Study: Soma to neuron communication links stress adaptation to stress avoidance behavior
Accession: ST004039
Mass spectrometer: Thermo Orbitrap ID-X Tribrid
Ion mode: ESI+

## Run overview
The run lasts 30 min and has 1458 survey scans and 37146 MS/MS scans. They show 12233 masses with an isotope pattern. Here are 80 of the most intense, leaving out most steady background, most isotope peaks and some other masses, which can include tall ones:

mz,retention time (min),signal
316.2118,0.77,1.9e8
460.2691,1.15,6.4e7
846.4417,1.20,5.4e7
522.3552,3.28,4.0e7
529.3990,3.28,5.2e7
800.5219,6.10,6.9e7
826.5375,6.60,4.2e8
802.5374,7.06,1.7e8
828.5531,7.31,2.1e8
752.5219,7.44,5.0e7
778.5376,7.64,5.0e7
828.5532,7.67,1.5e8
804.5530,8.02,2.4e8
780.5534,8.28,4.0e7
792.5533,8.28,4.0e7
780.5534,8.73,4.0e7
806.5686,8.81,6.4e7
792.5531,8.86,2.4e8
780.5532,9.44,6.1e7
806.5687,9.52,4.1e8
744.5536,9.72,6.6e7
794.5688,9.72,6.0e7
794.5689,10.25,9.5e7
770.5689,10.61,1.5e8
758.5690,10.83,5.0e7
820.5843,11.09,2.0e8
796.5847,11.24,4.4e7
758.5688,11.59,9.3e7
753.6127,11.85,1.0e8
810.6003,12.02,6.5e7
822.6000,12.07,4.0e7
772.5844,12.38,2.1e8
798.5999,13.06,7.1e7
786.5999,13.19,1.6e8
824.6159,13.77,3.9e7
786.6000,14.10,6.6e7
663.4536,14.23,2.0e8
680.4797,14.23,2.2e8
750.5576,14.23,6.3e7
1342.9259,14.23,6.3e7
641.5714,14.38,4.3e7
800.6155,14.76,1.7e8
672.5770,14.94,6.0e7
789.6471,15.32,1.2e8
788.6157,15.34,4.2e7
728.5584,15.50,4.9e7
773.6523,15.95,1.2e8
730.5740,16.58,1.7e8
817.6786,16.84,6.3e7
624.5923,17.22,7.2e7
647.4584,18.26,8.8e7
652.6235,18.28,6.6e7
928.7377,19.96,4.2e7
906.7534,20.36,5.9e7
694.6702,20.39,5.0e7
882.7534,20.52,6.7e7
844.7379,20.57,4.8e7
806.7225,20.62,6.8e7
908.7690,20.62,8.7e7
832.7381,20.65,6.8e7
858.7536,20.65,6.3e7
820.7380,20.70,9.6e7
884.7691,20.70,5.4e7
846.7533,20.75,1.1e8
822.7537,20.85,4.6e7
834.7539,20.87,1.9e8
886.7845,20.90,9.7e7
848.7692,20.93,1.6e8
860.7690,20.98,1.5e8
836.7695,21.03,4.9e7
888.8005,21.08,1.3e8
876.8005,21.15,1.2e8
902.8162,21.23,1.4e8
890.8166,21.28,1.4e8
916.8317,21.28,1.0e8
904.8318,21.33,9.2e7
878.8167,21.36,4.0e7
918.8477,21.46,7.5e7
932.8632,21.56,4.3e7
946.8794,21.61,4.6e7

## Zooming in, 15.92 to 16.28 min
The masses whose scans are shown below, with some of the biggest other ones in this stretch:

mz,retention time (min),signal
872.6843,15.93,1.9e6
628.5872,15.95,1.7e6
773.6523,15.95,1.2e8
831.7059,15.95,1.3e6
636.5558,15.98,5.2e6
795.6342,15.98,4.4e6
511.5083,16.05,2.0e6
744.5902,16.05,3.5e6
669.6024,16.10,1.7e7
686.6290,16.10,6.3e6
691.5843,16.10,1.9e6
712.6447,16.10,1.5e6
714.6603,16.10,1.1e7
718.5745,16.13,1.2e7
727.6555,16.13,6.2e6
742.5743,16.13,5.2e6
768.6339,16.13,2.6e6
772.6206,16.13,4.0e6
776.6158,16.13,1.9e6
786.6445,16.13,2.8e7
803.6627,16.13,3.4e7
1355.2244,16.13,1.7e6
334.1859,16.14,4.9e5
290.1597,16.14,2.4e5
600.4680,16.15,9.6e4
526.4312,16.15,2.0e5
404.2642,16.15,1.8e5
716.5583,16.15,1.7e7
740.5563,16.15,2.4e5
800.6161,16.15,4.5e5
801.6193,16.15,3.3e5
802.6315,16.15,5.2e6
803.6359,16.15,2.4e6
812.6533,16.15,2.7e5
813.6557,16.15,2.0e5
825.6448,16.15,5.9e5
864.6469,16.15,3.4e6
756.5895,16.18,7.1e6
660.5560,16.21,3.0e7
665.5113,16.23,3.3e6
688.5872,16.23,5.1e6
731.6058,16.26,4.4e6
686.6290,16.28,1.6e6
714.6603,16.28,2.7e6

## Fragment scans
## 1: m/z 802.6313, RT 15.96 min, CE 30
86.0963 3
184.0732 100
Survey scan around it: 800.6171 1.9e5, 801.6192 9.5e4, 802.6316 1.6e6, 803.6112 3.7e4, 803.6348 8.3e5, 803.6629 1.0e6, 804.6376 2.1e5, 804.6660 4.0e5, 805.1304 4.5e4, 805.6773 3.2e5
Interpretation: Lipid: PC 37:1 (C45H88NO8P, [M+H]+). Sum composition; the individual chains are not resolved.

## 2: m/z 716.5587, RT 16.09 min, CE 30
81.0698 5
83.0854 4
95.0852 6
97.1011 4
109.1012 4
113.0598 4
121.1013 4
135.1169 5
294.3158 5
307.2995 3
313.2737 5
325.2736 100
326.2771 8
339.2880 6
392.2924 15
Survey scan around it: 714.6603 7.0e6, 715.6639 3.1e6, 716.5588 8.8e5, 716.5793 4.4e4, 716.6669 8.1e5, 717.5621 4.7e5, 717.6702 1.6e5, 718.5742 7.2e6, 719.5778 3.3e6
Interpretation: Assigned product ions: 392.2924 C20H43NO4P+, 325.2736 C20H37O3+, 95.0852 C7H11+. Composition C40H79NO7P+; not identified further. Likely class: Glycerophospholipids.

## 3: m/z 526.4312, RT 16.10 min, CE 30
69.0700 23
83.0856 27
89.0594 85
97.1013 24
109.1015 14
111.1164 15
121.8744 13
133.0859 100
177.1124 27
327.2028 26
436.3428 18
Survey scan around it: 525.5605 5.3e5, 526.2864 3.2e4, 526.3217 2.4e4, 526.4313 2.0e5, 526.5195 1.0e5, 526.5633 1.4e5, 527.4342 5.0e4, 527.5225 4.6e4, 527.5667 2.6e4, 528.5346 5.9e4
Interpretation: Assigned ions: 111.1164 C8H15+, 109.1015 C8H13+, 97.1013 C7H13+, 83.0856 C6H11+, 69.0700 C5H9+. Likely formula C27H56O8 ([M+NH4]+, ion C27H60NO8+). Likely class: Organooxygen compounds.
Structure candidates for C27H56O8 [M+NH4]+, most likely first: CCCCCCCCCCCCCOCCOCCOCCOCCOCCOCCOCCO: 0.19; CCCCCCCCCCCC(C)OCCOCCOCCOCCOCCOCCOCCO (in silico): 0.10; not listed: 0.71

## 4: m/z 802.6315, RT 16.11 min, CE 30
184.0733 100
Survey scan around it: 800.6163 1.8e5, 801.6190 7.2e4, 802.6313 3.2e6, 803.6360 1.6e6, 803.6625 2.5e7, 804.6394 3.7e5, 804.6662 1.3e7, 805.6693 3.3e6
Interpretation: [M+H]+ of PC 37:1, C45H88NO8P.

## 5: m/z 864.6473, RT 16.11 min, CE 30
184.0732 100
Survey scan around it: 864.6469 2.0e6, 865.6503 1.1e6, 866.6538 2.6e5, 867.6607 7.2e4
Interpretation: Likely formula C50H90NO8P ([M+H]+, ion C50H91NO8P+). Likely class: Glycerophospholipids.

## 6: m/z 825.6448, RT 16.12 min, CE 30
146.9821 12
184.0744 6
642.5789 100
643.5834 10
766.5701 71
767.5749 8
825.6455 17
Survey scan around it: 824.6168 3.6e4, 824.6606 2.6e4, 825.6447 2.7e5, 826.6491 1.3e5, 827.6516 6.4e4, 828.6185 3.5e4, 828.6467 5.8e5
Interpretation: Fragments: 766.5701 C42H82NNaO7P+, 146.9821 C2H5NaO4P+. [M+Na]+ of SM 40:1;O3, C45H91N2O7P.

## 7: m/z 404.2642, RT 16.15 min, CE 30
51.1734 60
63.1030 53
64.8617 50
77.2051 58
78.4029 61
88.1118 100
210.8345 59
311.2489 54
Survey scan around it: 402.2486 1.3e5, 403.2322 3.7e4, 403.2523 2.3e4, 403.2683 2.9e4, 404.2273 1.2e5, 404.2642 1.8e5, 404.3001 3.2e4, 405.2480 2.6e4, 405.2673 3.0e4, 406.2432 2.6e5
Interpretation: Ion formula probably C20H38NO7+. Another ion of the same compound would help confirm this. Some main peaks are unassigned, so the spectrum may be mixed.

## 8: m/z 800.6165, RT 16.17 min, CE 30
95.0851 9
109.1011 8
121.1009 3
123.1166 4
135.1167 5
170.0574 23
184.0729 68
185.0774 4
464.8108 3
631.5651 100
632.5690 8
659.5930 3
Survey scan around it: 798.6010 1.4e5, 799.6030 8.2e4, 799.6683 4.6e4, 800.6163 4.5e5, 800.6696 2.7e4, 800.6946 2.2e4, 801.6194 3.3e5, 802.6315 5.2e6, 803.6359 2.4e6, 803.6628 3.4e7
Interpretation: Fragments: 631.5651 C41H75O4+, 184.0729 C5H15NO4P+, 170.0574 C4H13NO4P+. Composition C45H87NO8P+; not identified further. Likely class: Glycerophospholipids.

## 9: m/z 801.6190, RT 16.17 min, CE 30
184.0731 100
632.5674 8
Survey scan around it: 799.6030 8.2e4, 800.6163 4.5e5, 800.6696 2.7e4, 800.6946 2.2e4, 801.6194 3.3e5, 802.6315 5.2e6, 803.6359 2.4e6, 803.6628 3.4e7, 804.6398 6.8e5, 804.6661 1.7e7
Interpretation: [M+H]+ of C45H86NO8P; a weak lead is CCCCCC=CCC=CCCCCCCCC(=O)OC(COC(=O)CCCCCCCCCCCCCCCCCCC)COP(=O)(O)OCCN(C)C or something close to it. Likely class: Glycerophospholipids. What was isolated is the M+1 isotope of that ion.

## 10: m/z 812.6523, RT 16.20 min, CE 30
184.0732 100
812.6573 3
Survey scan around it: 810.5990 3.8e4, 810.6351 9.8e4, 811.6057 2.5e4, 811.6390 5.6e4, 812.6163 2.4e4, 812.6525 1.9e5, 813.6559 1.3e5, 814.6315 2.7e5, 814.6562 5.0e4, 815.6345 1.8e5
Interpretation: Ion formula probably C47H91NO7P+.

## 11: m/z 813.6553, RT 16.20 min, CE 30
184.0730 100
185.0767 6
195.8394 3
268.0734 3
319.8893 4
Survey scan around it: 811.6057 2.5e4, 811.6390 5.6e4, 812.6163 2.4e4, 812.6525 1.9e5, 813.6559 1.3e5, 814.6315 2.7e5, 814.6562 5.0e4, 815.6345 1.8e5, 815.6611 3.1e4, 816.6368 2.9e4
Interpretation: Ion formula probably C47H91NO7P+.

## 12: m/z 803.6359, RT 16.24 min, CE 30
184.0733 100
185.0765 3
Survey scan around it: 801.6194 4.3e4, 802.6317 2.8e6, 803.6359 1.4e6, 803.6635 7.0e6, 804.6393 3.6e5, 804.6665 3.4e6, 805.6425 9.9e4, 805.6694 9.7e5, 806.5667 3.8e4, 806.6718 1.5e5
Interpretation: Probably PC 37:1, C45H88NO8P, as [M+H]+. What was isolated is the M+1 isotope of that ion. The spectrum may be mixed.

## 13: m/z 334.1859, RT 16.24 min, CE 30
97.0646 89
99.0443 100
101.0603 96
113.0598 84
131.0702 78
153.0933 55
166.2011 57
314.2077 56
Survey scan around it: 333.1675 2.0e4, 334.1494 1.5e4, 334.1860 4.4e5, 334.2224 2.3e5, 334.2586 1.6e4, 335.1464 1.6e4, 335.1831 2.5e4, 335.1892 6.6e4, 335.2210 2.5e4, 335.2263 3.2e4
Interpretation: Peaks explained: 101.0603 C5H9O2+, 99.0443 C5H7O2+. Ion formula probably C15H28NO7+.

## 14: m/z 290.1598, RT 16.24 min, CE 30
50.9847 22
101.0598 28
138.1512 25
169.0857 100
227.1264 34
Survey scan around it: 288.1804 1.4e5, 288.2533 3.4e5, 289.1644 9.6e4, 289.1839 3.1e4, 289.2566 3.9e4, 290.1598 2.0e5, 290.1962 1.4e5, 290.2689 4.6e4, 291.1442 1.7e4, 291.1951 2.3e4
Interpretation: Composition C13H24NO6+; not identified further. A better scan would help confirm this.

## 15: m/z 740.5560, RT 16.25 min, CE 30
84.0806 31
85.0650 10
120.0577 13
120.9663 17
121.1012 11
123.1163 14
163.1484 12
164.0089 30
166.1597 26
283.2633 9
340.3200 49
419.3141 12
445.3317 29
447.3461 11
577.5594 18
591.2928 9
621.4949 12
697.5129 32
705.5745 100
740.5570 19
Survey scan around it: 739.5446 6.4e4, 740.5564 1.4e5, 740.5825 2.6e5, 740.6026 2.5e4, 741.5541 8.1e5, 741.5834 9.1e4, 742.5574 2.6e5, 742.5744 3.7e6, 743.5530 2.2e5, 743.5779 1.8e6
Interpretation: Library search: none. Formula: undetermined. Low-mass fragments fit 123.1163 C9H15+, 121.1012 C9H13+, 85.0650 C5H9O+, 84.0806 C5H10N+. Commonly read as 84.0806 (lysine or pipecolate immonium), though other structures fit. The spectrum may be mixed.

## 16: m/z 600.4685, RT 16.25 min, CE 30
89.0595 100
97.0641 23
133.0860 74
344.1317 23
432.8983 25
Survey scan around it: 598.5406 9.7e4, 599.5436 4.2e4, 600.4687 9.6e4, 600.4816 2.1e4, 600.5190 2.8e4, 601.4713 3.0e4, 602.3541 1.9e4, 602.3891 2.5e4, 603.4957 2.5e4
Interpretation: Peaks explained: 133.0860 C6H13O3+, 89.0595 C4H9O2+. [M+NH4]+ of C30H62O10; a weak lead is Polidocanol, CCCCCCCCCCCCOCCOCCOCCOCCOCCOCCOCCOCCOCCO or something close to it.
Structure candidates for C30H62O10 [M+NH4]+, most likely first: Polidocanol, CCCCCCCCCCCCOCCOCCOCCOCCOCCOCCOCCOCCOCCO: 0.32; CCCCCCOCCOCCOCCOCCOCCOCCOCCOCCOCCOCCCCCC: 0.04; CCCCCCCOCCOCCOCCOCCOCCOCCOCCOCCOCCOCCCCC: 0.04; not listed: 0.60

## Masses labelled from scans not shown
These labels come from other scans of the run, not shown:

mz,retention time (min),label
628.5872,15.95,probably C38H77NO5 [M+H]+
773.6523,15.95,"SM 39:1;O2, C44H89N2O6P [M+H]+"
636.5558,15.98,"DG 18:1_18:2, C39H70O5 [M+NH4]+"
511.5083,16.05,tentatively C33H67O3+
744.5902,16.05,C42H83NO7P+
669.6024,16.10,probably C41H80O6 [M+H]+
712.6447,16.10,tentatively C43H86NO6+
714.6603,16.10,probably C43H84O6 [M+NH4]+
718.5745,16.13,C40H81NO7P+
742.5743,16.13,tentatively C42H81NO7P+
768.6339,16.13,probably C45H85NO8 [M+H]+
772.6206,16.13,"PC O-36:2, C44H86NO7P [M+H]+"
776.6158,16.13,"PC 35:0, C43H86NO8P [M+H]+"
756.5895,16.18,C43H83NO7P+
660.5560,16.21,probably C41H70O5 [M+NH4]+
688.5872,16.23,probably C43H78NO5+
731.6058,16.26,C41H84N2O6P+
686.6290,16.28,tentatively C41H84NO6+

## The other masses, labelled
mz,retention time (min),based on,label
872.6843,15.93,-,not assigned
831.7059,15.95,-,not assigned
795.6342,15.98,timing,probably [M+Na]+ of the molecule that gives 773.6523 (SM 39:1;O2)
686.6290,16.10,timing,probably [M+NH4]+ of the molecule that gives 669.6024 (C41H80O6)
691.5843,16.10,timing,probably [M+Na]+ of the molecule that gives 669.6024 (C41H80O6)
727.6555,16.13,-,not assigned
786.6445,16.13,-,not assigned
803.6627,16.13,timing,probably [M+H]+ of the molecule that gives 825.6448 (SM 40:1;O3)
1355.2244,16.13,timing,probably [2M+NH4]+ of the molecule that gives 669.6024 (C41H80O6)
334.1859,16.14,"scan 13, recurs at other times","tentatively C15H28NO7+ (perhaps background, or a peak's tail)"
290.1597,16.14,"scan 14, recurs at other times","probably C13H24NO6+ (perhaps background, or a peak's tail)"
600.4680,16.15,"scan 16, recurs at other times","tentatively Polidocanol or an isomer, C30H62O10 [M+NH4]+, usually a lab contaminant (perhaps background, or a peak's tail)"
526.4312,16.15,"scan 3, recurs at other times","probably C27H56O8 [M+NH4]+ (perhaps background, or a peak's tail)"
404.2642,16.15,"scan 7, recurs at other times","tentatively C20H38NO7+ (the spectrum may be mixed) (perhaps background, or a peak's tail)"
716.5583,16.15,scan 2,C40H79NO7P+
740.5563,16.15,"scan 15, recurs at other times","not assigned (perhaps background, or a peak's tail)"
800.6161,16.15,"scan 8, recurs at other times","C45H87NO8P+ (perhaps background, or a peak's tail)"
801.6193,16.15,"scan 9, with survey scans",probably an isotope peak of 800.6161
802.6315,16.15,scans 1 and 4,"PC 37:1, C45H88NO8P [M+H]+"
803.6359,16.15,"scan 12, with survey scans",probably an isotope peak of 802.6315
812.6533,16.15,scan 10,tentatively C47H91NO7P+
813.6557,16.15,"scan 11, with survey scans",probably an isotope peak of 812.6533
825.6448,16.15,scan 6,"SM 40:1;O3, C45H91N2O7P [M+Na]+"
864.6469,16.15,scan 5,probably C50H90NO8P [M+H]+
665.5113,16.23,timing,probably [M+Na]+ of the molecule that gives 660.5560 (C41H70O5)
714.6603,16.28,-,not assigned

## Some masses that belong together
- At 15.95 min, 2 masses probably come from one molecule, SM 39:1;O2 (C44H89N2O6P): 773.6523 [M+H]+ and 795.6342 [M+Na]+.
- At 16.10 min, 4 masses probably come from one molecule, C41H80O6: 669.6024 [M+H]+, 691.5843 [M+Na]+, 686.6290 [M+NH4]+ and 1355.2244 [2M+NH4]+.
- At 16.15 min, 2 masses probably come from one molecule, SM 40:1;O3 (C45H91N2O7P): 825.6448 [M+Na]+ and 803.6627 [M+H]+.
- At 16.21 min, 2 masses probably come from one molecule, C41H70O5: 660.5560 [M+NH4]+ and 665.5113 [M+Na]+.